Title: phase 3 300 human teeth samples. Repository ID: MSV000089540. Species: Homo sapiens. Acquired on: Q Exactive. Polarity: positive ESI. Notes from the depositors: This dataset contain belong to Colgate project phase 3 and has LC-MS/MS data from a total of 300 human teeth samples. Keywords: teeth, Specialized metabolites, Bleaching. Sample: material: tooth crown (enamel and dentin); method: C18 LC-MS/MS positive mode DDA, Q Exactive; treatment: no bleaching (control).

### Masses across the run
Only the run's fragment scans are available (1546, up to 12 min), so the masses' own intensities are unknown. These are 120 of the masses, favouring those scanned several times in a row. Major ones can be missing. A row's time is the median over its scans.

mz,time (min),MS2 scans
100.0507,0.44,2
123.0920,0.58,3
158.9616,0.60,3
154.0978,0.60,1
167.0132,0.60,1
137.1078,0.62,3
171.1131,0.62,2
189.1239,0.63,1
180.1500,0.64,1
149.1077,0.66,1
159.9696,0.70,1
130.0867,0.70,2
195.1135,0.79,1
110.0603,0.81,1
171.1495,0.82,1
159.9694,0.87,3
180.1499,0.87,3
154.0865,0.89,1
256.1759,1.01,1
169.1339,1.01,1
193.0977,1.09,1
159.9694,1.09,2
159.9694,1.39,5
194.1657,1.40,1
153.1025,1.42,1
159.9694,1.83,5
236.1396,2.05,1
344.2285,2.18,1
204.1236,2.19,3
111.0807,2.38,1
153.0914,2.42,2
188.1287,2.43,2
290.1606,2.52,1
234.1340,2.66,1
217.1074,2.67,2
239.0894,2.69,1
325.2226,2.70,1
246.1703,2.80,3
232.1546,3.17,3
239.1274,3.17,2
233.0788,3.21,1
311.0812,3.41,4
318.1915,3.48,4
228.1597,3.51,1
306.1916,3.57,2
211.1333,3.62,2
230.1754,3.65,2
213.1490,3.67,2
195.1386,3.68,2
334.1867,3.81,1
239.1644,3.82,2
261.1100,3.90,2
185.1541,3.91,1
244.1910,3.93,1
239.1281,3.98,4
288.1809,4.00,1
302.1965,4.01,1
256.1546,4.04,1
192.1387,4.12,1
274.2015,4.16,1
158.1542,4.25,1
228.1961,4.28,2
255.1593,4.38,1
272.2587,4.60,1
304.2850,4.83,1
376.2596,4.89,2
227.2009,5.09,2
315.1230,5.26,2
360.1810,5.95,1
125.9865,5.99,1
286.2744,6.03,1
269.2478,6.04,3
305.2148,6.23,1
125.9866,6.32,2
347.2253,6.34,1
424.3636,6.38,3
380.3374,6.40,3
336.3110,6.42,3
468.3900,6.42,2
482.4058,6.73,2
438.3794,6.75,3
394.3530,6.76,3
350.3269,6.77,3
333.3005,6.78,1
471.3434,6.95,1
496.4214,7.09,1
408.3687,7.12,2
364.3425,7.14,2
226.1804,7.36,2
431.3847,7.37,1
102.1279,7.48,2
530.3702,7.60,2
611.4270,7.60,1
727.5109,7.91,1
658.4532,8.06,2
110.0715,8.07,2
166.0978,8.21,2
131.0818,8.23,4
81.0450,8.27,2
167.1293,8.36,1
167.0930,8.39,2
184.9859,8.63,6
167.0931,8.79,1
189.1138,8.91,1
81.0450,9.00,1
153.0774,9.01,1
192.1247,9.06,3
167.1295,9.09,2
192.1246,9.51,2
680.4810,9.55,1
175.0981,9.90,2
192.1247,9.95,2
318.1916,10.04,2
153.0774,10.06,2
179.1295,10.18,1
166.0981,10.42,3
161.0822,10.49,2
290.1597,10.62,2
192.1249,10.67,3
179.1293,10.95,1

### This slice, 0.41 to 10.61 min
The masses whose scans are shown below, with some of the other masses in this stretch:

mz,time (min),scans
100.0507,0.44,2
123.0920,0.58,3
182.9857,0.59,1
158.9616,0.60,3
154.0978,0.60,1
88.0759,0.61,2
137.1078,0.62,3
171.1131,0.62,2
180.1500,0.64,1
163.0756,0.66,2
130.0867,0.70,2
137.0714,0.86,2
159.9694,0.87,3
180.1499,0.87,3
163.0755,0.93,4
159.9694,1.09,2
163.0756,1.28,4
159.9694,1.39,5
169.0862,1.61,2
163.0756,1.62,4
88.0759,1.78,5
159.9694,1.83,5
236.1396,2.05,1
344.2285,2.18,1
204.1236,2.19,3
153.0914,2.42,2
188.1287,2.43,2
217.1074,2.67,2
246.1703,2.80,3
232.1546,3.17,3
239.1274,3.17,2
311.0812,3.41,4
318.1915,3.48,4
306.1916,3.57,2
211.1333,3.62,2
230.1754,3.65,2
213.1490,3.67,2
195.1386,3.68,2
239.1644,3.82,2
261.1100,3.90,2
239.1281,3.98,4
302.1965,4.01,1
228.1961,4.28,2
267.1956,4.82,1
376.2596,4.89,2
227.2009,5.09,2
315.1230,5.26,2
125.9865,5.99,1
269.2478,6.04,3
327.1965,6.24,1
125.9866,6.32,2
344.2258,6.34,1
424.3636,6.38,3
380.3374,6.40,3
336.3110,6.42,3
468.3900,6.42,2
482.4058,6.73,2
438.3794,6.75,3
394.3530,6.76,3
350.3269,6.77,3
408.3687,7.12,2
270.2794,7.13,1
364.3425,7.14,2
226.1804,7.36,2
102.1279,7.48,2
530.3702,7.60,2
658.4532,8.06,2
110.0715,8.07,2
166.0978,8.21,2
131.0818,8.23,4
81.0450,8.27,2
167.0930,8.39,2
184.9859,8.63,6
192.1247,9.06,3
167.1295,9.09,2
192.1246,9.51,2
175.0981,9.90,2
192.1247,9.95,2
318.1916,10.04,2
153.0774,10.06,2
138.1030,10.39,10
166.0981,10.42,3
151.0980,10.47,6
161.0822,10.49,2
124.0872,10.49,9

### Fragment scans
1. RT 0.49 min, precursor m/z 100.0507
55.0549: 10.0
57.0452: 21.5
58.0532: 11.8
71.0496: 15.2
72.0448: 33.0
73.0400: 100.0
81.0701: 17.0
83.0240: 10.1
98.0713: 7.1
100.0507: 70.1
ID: Ion C3H6N3O+, likely [M+H]+ of C3H5N3O; structure open. Estimated probability 0.97.
Peak assignments:
- 100.0507 C3H6N3O+ precursor
- 83.0240 C3H3N2O+ loss of NH3
- 73.0400 C2H5N2O+ loss of HCN
- 57.0452 C2H5N2+ loss of HNCO

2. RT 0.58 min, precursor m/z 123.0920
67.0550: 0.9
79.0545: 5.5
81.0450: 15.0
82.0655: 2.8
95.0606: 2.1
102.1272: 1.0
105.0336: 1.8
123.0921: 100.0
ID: Ion C7H11N2+, likely [M+H]+ of C7H10N2; structure open. Estimated probability 0.85.
Peak assignments:
- 123.0921 C7H11N2+ precursor
- 95.0606 C5H7N2+ loss of C2H4
- 82.0655 C5H8N+ loss of C2H3N
- 81.0450 C4H5N2+ loss of C3H6
- 79.0545 C6H7+ loss of CH4N2
- 67.0550 C5H7+ loss of C2H4N2
Ranked candidates for C7H10N2 [M+H]+:
- 2-Propylpyrazine, CCCc1cnccn1 (0.13)
- 5-(2-methylprop-1-enyl)-1H-imidazole, CC(C)=Cc1cnc[nH]1 (0.04)
- none of these (0.83)

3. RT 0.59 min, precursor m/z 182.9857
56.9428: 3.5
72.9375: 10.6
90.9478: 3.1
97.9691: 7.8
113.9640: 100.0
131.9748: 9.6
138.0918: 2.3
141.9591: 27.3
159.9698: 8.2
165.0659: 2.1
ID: Likely inorganic or metal-containing ion. Estimated probability 0.80.

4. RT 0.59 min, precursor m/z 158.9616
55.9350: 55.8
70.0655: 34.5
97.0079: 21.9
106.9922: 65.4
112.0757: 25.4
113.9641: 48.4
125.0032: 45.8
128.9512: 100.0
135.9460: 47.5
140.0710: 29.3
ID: Likely salt cluster ion. Estimated probability 0.80.

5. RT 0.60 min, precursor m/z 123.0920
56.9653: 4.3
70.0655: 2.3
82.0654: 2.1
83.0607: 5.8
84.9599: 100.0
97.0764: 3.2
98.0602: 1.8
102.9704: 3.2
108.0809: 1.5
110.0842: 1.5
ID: Tentative composition C7H11N2+. Some main peaks are unassigned, so the spectrum may be mixed.

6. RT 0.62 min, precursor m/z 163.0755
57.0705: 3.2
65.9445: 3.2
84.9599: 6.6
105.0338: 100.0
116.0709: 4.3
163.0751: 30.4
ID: Ion C10H11O2+, likely [M+H]+ of C10H10O2; structure open. Estimated probability 0.94.
Peak assignments:
- 163.0751 C10H11O2+ precursor
- 105.0338 C7H5O+ loss of C3H6O

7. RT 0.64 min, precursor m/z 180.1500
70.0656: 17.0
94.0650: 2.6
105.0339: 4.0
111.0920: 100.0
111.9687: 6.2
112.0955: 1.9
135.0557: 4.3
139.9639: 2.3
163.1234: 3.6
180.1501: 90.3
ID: Composition C10H18N3+; not identified further. Estimated probability 0.99.
Peak assignments:
- 180.1501 C10H18N3+ precursor
- 111.0920 C6H11N2+ loss of C4H7N
- 70.0656 C4H8N+

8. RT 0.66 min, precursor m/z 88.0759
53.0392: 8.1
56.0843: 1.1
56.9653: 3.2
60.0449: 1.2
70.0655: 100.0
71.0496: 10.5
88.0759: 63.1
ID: Ion C4H10NO+, likely [M+H]+ of C4H9NO; structure open. Estimated probability 0.86.
Peak assignments:
- 88.0759 C4H10NO+ precursor
- 71.0496 C4H7O+ loss of NH3
- 70.0655 C4H8N+ loss of H2O
- 53.0392 C4H5+ loss of H2O + NH3
Ranked candidates for C4H9NO [M+H]+:
- 3-aminobut-3-en-2-ol, C=C(N)C(C)O (0.12)
- 1-aminobut-3-en-1-ol, C=CCC(N)O (0.04)
- 2-methylazetidin-2-ol, CC1(O)CCN1 (0.04)
- none of these (0.80)

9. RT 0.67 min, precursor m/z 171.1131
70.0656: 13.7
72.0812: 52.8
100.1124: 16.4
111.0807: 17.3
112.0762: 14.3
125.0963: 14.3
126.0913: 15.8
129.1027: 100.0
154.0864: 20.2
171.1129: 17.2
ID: Composition C8H15N2O2+; not identified further. Estimated probability 1.00.
Peak assignments:
- 171.1129 C8H15N2O2+ precursor
- 154.0864 C8H12NO2+ loss of NH3
- 129.1027 C6H13N2O+ loss of C2H2O
- 126.0913 C7H12NO+ loss of CH3NO
- 112.0762 C6H10NO+ loss of C2H5NO
- 111.0807 C7H11O+ loss of CH4N2O
- 100.1124 C6H14N+ loss of C2HNO2
- 72.0812 C4H10N+ loss of C4H5NO2
- 70.0656 C4H8N+

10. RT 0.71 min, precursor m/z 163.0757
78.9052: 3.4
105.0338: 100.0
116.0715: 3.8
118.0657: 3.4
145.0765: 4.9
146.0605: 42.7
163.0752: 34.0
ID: Composition C10H11O2+; not identified further. Estimated probability 1.00.
Peak assignments:
- 163.0752 C10H11O2+ precursor
- 105.0338 C7H5O+ loss of C3H6O
Ranked candidates for C10H10O2 [M+H]+:
- Benzoylacetone, CC(=O)CC(=O)c1ccccc1 (0.27)
- Allyl benzoate, C=CCOC(=O)c1ccccc1 (0.06)
- none of these (0.67)

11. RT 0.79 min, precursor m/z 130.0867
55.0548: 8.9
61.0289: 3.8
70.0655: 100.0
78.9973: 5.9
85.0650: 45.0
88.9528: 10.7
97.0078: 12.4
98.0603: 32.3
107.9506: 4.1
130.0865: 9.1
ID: Composition C6H12NO2+; not identified further. Estimated probability 1.00.
Peak assignments:
- 130.0865 C6H12NO2+ precursor
- 98.0603 C5H8NO+ loss of CH4O
- 85.0650 C5H9O+ loss of CH3NO
- 70.0655 C4H8N+ loss of C2H4O2
- 55.0548 C4H7+ loss of C2H5NO2

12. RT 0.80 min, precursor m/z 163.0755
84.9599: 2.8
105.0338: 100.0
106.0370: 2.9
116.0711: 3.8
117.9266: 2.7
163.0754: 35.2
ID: Ion C10H11O2+, likely [M+H]+ of C10H10O2; structure open. Estimated probability 0.91.
Peak assignments:
- 163.0754 C10H11O2+ precursor
- 105.0338 C7H5O+ loss of C3H6O
Ranked candidates for C10H10O2 [M+H]+:
- 1-(7-methoxycyclohepta-1,3,4,6-tetraen-1-yl)ethanone, COC1=CC=C=CC=C1C(C)=O (0.18)
- Allyl benzoate, C=CCOC(=O)c1ccccc1 (0.10)
- Benzoylacetone, CC(=O)CC(=O)c1ccccc1 (0.07)
- none of these (0.65)

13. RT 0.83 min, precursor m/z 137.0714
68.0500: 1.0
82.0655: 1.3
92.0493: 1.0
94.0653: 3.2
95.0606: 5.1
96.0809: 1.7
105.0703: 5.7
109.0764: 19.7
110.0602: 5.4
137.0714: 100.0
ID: Composition C7H9N2O+; not identified further. Estimated probability 0.98.
Peak assignments:
- 137.0714 C7H9N2O+ precursor
- 110.0602 C6H8NO+ loss of HCN
- 109.0764 C6H9N2+ loss of CO
- 95.0606 C5H7N2+ loss of C2H2O
- 94.0653 C6H8N+ loss of HNCO
- 92.0493 C6H6N+ loss of CH3NO
- 82.0655 C5H8N+ loss of C2HNO
- 68.0500 C4H6N+ loss of C3H3NO

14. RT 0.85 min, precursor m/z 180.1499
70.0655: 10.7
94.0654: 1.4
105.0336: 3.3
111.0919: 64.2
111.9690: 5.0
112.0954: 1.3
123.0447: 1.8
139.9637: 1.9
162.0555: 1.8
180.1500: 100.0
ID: Composition C10H18N3+; not identified further. Estimated probability 0.99.
Peak assignments:
- 180.1500 C10H18N3+ precursor
- 111.0919 C6H11N2+ loss of C4H7N
- 70.0655 C4H8N+

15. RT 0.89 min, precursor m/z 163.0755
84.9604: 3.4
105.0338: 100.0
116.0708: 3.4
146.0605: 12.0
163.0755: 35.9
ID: Composition C10H11O2+; not identified further. Estimated probability 1.00.
Peak assignments:
- 163.0755 C10H11O2+ precursor
- 105.0338 C7H5O+ loss of C3H6O
Ranked candidates for C10H10O2 [M+H]+:
- Benzoylacetone, CC(=O)CC(=O)c1ccccc1 (0.48)
- Allyl benzoate, C=CCOC(=O)c1ccccc1 (0.10)
- none of these (0.42)

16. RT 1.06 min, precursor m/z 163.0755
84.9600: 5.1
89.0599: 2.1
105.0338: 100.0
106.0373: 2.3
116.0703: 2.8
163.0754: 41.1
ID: Composition C10H11O2+; not identified further. Possibly formed in the source. Estimated probability 1.00.
Peak assignments:
- 163.0754 C10H11O2+ precursor
- 105.0338 C7H5O+ loss of C3H6O

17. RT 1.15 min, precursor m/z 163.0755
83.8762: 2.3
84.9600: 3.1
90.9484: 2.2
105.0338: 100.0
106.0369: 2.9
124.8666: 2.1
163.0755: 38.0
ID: Composition C10H11O2+; not identified further. Estimated probability 1.00.
Peak assignments:
- 163.0755 C10H11O2+ precursor
- 105.0338 C7H5O+ loss of C3H6O
Ranked candidates for C10H10O2 [M+H]+:
- Benzoylacetone, CC(=O)CC(=O)c1ccccc1 (0.48)
- Allyl benzoate, C=CCOC(=O)c1ccccc1 (0.10)
- none of these (0.42)

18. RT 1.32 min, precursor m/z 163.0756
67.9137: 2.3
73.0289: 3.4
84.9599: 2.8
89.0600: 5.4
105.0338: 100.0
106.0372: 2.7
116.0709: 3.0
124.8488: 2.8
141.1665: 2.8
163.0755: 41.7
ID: Composition C10H11O2+; not identified further. Estimated probability 1.00.
Peak assignments:
- 163.0755 C10H11O2+ precursor
- 105.0338 C7H5O+ loss of C3H6O
Ranked candidates for C10H10O2 [M+H]+:
- Benzoylacetone, CC(=O)CC(=O)c1ccccc1 (0.48)
- Allyl benzoate, C=CCOC(=O)c1ccccc1 (0.10)
- none of these (0.42)

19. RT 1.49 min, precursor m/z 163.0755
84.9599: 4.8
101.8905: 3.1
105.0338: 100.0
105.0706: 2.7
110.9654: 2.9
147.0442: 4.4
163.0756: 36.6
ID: Ion C10H11O2+, likely [M+H]+ of C10H10O2; structure open. Estimated probability 0.97.
Peak assignments:
- 163.0756 C10H11O2+ precursor
- 147.0442 C9H7O2+ loss of CH4
- 105.0338 C7H5O+ loss of C3H6O
Ranked candidates for C10H10O2 [M+H]+:
- Allyl benzoate, C=CCOC(=O)c1ccccc1 (0.20)
- Benzoylacetone, CC(=O)CC(=O)c1ccccc1 (0.06)
- 1-(7-methoxycyclohepta-1,3,4,6-tetraen-1-yl)ethanone, COC1=CC=C=CC=C1C(C)=O (0.05)
- none of these (0.69)

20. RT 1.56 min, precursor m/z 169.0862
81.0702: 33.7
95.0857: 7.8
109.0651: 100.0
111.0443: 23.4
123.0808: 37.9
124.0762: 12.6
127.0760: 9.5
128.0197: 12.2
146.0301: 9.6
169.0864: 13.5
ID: Composition C9H13O3+; not identified further. Estimated probability 1.00.
Peak assignments:
- 169.0864 C9H13O3+ precursor
- 127.0760 C7H11O2+ loss of C2H2O
- 123.0808 C8H11O+ loss of CH2O2
- 111.0443 C6H7O2+ loss of C3H6O
- 109.0651 C7H9O+ loss of C2H4O2
- 95.0857 C7H11+ loss of C2H2O3
- 81.0702 C6H9+ loss of C3H4O3

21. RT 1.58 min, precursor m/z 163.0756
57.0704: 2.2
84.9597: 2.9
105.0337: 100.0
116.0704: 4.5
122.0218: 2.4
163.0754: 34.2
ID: Ion C10H11O2+, likely [M+H]+ of C10H10O2; structure open. Estimated probability 0.92.
Peak assignments:
- 163.0754 C10H11O2+ precursor
- 105.0337 C7H5O+ loss of C3H6O
Ranked candidates for C10H10O2 [M+H]+:
- Allyl benzoate, C=CCOC(=O)c1ccccc1 (0.32)
- Benzoylacetone, CC(=O)CC(=O)c1ccccc1 (0.06)
- 1-(7-methoxycyclohepta-1,3,4,6-tetraen-1-yl)ethanone, COC1=CC=C=CC=C1C(C)=O (0.04)
- none of these (0.58)

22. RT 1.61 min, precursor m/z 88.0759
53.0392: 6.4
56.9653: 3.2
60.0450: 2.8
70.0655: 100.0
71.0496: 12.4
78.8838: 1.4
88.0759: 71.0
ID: Ion C4H10NO+, likely [M+H]+ of C4H9NO; structure open. Estimated probability 0.86.
Peak assignments:
- 88.0759 C4H10NO+ precursor
- 71.0496 C4H7O+ loss of NH3
- 70.0655 C4H8N+ loss of H2O
- 53.0392 C4H5+ loss of H2O + NH3
Ranked candidates for C4H9NO [M+H]+:
- 3-aminobut-3-en-2-ol, C=C(N)C(C)O (0.12)
- 1-aminobut-3-en-1-ol, C=CCC(N)O (0.04)
- 2-methylazetidin-2-ol, CC1(O)CCN1 (0.04)
- none of these (0.80)

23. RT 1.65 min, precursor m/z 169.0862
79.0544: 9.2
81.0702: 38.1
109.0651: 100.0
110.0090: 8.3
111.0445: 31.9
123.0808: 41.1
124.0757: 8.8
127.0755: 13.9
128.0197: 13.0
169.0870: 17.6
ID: Ion C9H13O3+, likely [M+H]+ of C9H12O3; structure open. Estimated probability 0.80.
Peak assignments:
- 169.0870 C9H13O3+ precursor
- 127.0755 C7H11O2+ loss of C2H2O
- 123.0808 C8H11O+ loss of CH2O2
- 111.0445 C6H7O2+ loss of C3H6O
- 109.0651 C7H9O+ loss of C2H4O2
- 81.0702 C6H9+ loss of C3H4O3
- 79.0544 C6H7+ loss of C3H6O3
Ranked candidates for C9H12O3 [M+H]+:
- 3-methyl-2-(3-oxobutyl)-2H-furan-5-one, CC(=O)CCC1OC(=O)C=C1C (0.13)
- 3,5-dimethyl-5-(2-oxopropyl)furan-2-one, CC(=O)CC1(C)C=C(C)C(=O)O1 (0.05)
- CC(=O)CCC1=C(C)COC1=O (in silico) (0.04)
- none of these (0.78)

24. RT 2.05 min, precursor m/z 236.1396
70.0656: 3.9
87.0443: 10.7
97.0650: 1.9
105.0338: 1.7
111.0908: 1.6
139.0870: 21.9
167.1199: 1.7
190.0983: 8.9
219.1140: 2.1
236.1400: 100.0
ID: Ion C12H18N3O2+, likely [M+H]+ of C12H17N3O2; structure open. Estimated probability 0.75.
Peak assignments:
- 236.1400 C12H18N3O2+ precursor
- 219.1140 C12H15N2O2+ loss of NH3
- 190.0983 C10H12N3O+ loss of C2H6O
- 139.0870 C7H11N2O+ loss of C5H7NO
- 105.0338 C7H5O+
- 97.0650 C6H9O+
- 87.0443 C4H7O2+
- 70.0656 C4H8N+

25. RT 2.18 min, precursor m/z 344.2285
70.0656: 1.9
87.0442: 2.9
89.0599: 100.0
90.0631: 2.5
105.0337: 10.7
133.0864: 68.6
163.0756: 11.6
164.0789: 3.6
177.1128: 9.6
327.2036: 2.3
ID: heptaethylene glycol, OCCOCCOCCOCCOCCOCCOCCO; C14H30O8, [M+NH4]+. No standard was run. Estimated probability 0.94.
Peak assignments:
- 177.1128 C8H17O4+ (*CCOCCOCCOCCO)
- 163.0756 C10H11O2+
- 133.0864 C6H13O3+ (*CCOCCOCCO)
- 105.0337 C7H5O+
- 89.0599 C4H9O2+ (*CCOCCO)
Ranked candidates for C14H30O8 [M+NH4]+:
- heptaethylene glycol, OCCOCCOCCOCCOCCOCCOCCO (0.94)
- none of these (0.06)

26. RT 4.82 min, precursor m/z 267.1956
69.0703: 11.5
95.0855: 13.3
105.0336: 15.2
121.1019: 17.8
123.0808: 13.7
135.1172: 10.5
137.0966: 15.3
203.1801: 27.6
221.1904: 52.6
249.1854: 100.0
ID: Ion C16H27O3+, likely [M+H]+ of C16H26O3; structure open. Estimated probability 0.96.
Peak assignments:
- 249.1854 C16H25O2+ loss of H2O
- 221.1904 C15H25O+ loss of CH2O2
- 203.1801 C15H23+ loss of CH2O2 + H2O
- 137.0966 C9H13O+
- 135.1172 C10H15+
- 123.0808 C8H11O+
- 121.1019 C9H13+
- 105.0336 C7H5O+
- 95.0855 C7H11+
- 69.0703 C5H9+

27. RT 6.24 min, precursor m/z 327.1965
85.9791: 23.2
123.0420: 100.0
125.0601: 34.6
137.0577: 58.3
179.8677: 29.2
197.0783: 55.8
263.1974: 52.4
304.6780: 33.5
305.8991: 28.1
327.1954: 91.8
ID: Ion C16H32NaO3S+, likely [M+Na]+ of C16H32O3S; structure open. Another ion of the same compound would help confirm this. Estimated probability 0.92.
Peak assignments:
- 327.1954 C16H32NaO3S+ precursor
- 137.0577 C6H10NaO2+
- 125.0601 C7H9O2+
- 123.0420 C5H8NaO2+

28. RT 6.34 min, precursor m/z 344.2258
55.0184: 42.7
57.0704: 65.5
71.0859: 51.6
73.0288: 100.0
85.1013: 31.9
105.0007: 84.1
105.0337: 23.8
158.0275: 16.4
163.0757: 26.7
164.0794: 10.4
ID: Ion C18H34NO3S+, likely [M+H]+ of C18H33NO3S; structure open. Estimated probability 0.72.
Peak assignments:
- 163.0757 C10H11O2+
- 158.0275 C6H8NO2S+
- 105.0337 C7H5O+
- 105.0007 C3H5O2S+
- 85.1013 C6H13+
- 73.0288 C3H5O2+
- 71.0859 C5H11+
- 57.0704 C4H9+
- 55.0184 C3H3O+
Ranked candidates for C18H33NO3S [M+H]+:
- CCCCCCCCCCCCOC(=O)CCS(=O)CCC#N (in silico) (0.15)
- none of these (0.85)

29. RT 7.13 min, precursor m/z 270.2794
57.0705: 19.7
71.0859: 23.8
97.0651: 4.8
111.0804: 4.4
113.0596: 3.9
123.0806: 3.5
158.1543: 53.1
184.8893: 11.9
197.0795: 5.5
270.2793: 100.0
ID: Ion C17H36NO+, likely [M+H]+ of C17H35NO; structure open. Estimated probability 0.94.
Peak assignments:
- 270.2793 C17H36NO+ precursor
- 158.1543 C9H20NO+
- 111.0804 C7H11O+
- 97.0651 C6H9O+
- 71.0859 C5H11+
- 57.0705 C4H9+
Ranked candidates for C17H35NO [M+H]+:
- N,N-bis(2-ethylhexyl)formamide, CCCCC(CC)CN(C=O)CC(CC)CCCC (0.28)
- N,N-dioctylformamide, CCCCCCCCN(C=O)CCCCCCCC (0.06)
- N-octylnonanamide, CCCCCCCCNC(=O)CCCCCCCC (0.04)
- none of these (0.62)

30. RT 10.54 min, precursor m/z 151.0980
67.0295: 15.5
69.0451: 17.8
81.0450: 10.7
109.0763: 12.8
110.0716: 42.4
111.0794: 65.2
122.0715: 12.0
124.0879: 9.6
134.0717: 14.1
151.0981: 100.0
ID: Composition C7H11N4+; not identified further. Estimated probability 1.00.
Peak assignments:
- 151.0981 C7H11N4+ precursor
- 134.0717 C7H8N3+ loss of NH3
- 124.0879 C6H10N3+ loss of HCN
- 122.0715 C6H8N3+ loss of CH3N
- 110.0716 C5H8N3+ loss of C2H3N
- 109.0763 C6H9N2+ loss of CH2N2
- 81.0450 C4H5N2+ loss of C3H6N2
- 69.0451 C3H5N2+ loss of C4H6N2
- 67.0295 C3H3N2+ loss of C4H8N2

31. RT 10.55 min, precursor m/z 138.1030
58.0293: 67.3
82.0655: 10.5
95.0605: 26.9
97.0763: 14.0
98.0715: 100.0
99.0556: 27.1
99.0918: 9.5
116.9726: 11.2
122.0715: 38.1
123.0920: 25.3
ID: Composition C7H12N3+; not identified further. Estimated probability 0.99.
Peak assignments:
- 122.0715 C6H8N3+ loss of CH4
- 99.0918 C5H11N2+ loss of C2HN
- 98.0715 C4H8N3+ loss of C3H4
- 97.0763 C5H9N2+ loss of C2H3N
- 95.0605 C5H7N2+ loss of C2H5N
- 82.0655 C5H8N+ loss of C2H4N2

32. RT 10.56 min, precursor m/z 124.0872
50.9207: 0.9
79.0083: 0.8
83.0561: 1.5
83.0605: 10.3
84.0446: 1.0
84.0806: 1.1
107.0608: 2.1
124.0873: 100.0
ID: Composition C6H10N3+; not identified further. Estimated probability 1.00.
Peak assignments:
- 124.0873 C6H10N3+ precursor
- 107.0608 C6H7N2+ loss of NH3
- 84.0806 C5H10N+ loss of CN2
- 83.0605 C4H7N2+ loss of C2H3N

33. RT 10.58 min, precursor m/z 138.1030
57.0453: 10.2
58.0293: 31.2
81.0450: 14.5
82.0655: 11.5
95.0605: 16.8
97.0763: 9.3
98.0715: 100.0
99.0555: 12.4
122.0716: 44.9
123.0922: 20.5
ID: Composition C7H12N3+; not identified further. Estimated probability 0.99.
Peak assignments:
- 122.0716 C6H8N3+ loss of CH4
- 98.0715 C4H8N3+ loss of C3H4
- 97.0763 C5H9N2+ loss of C2H3N
- 95.0605 C5H7N2+ loss of C2H5N
- 82.0655 C5H8N+ loss of C2H4N2
- 81.0450 C4H5N2+ loss of C3H7N
- 57.0453 C2H5N2+ loss of C5H7N

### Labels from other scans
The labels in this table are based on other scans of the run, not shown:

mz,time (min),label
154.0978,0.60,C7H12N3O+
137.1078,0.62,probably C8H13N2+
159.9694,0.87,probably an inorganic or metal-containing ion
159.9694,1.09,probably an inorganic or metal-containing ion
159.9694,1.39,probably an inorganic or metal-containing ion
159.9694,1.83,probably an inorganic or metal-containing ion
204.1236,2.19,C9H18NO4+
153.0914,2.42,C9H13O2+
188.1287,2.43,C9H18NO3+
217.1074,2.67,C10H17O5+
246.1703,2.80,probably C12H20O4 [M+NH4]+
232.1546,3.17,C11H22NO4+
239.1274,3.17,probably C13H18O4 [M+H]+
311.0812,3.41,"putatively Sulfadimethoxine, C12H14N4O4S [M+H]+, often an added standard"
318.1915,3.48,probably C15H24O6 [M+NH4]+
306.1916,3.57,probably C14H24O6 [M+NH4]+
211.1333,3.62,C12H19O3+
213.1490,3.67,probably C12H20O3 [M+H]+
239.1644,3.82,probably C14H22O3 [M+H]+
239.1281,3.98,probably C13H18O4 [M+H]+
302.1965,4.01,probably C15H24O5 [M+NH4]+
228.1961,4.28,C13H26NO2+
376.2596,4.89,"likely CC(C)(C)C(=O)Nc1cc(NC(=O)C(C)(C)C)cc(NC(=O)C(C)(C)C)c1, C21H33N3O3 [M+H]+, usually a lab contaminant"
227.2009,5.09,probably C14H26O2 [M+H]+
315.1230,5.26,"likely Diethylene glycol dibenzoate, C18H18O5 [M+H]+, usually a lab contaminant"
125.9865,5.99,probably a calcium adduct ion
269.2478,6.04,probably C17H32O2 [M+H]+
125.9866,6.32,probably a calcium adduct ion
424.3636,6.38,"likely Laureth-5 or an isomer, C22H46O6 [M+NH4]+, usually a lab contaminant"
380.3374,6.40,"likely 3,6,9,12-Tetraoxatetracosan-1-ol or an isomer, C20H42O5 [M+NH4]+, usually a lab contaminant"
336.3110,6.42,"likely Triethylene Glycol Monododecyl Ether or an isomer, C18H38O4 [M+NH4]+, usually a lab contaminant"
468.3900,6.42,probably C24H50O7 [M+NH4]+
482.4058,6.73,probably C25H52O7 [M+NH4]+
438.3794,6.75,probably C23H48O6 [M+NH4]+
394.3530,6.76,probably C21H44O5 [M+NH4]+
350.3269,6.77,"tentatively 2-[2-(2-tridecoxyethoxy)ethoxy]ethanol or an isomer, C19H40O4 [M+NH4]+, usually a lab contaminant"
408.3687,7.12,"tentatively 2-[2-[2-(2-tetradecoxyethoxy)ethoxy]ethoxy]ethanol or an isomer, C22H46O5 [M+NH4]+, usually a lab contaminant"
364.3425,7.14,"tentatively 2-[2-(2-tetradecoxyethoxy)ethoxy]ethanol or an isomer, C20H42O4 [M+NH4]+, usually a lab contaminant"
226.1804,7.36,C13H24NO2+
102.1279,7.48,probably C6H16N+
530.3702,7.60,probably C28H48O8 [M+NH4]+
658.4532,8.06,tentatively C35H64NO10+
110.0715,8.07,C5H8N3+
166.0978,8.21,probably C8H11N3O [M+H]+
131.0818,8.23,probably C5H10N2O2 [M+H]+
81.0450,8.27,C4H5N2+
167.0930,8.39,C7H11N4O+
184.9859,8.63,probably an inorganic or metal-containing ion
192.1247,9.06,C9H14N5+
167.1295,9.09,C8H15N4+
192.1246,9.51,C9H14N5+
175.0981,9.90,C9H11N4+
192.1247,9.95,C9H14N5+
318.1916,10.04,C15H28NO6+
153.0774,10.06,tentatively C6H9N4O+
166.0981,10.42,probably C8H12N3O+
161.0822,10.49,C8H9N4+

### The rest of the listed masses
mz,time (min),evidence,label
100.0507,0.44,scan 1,probably C3H5N3O [M+H]+
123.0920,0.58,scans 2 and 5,probably C7H10N2 [M+H]+
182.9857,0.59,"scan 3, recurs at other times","probably an inorganic or metal-containing ion (perhaps background, or a peak's tail)"
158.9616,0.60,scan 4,probably a salt cluster ion
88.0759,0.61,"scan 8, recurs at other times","probably C4H9NO [M+H]+ (perhaps background, or a peak's tail)"
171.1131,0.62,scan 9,C8H15N2O2+
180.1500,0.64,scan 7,C10H18N3+
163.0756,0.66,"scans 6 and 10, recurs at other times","probably C10H10O2 [M+H]+ (perhaps background, or a peak's tail)"
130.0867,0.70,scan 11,C6H12NO2+
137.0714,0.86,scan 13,C7H9N2O+
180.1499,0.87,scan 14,C10H18N3+
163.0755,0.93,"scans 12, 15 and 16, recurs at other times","probably C10H10O2 [M+H]+ (perhaps background, or a peak's tail)"
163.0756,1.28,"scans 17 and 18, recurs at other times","C10H11O2+ (perhaps background, or a peak's tail)"
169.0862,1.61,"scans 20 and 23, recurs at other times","probably C9H12O3 [M+H]+ (perhaps background, or a peak's tail)"
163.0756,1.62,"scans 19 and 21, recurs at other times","probably C10H10O2 [M+H]+ (perhaps background, or a peak's tail)"
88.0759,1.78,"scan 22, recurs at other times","probably C4H9NO [M+H]+ (perhaps background, or a peak's tail)"
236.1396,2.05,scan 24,probably C12H17N3O2 [M+H]+
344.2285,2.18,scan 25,"heptaethylene glycol, C14H30O8 [M+NH4]+, usually a lab contaminant"
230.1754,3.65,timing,probably [M+NH4]+ of the molecule that gives 213.1490 (C12H20O3)
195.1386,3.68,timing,probably [M+H-H2O]+ of the molecule that gives 213.1490 (C12H20O3)
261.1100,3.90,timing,probably [M+Na]+ of the molecule that gives 239.1281 (C13H18O4)
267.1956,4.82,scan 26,probably C16H26O3 [M+H]+
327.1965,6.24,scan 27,probably C16H32O3S [M+Na]+
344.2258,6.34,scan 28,probably C18H33NO3S [M+H]+
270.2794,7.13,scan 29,probably C17H35NO [M+H]+
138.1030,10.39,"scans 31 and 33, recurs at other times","C7H12N3+ (perhaps background, or a peak's tail)"
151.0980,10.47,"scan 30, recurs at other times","C7H11N4+ (perhaps background, or a peak's tail)"
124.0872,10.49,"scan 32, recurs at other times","C6H10N3+ (perhaps background, or a peak's tail)"

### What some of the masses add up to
- At 3.67 min, 3 masses probably come from one molecule, C12H20O3: 213.1490 [M+H]+, 230.1754 [M+NH4]+ and 195.1386 [M+H-H2O]+.
- At 3.98 min, 2 masses probably come from one molecule, C13H18O4: 239.1281 [M+H]+ and 261.1100 [M+Na]+.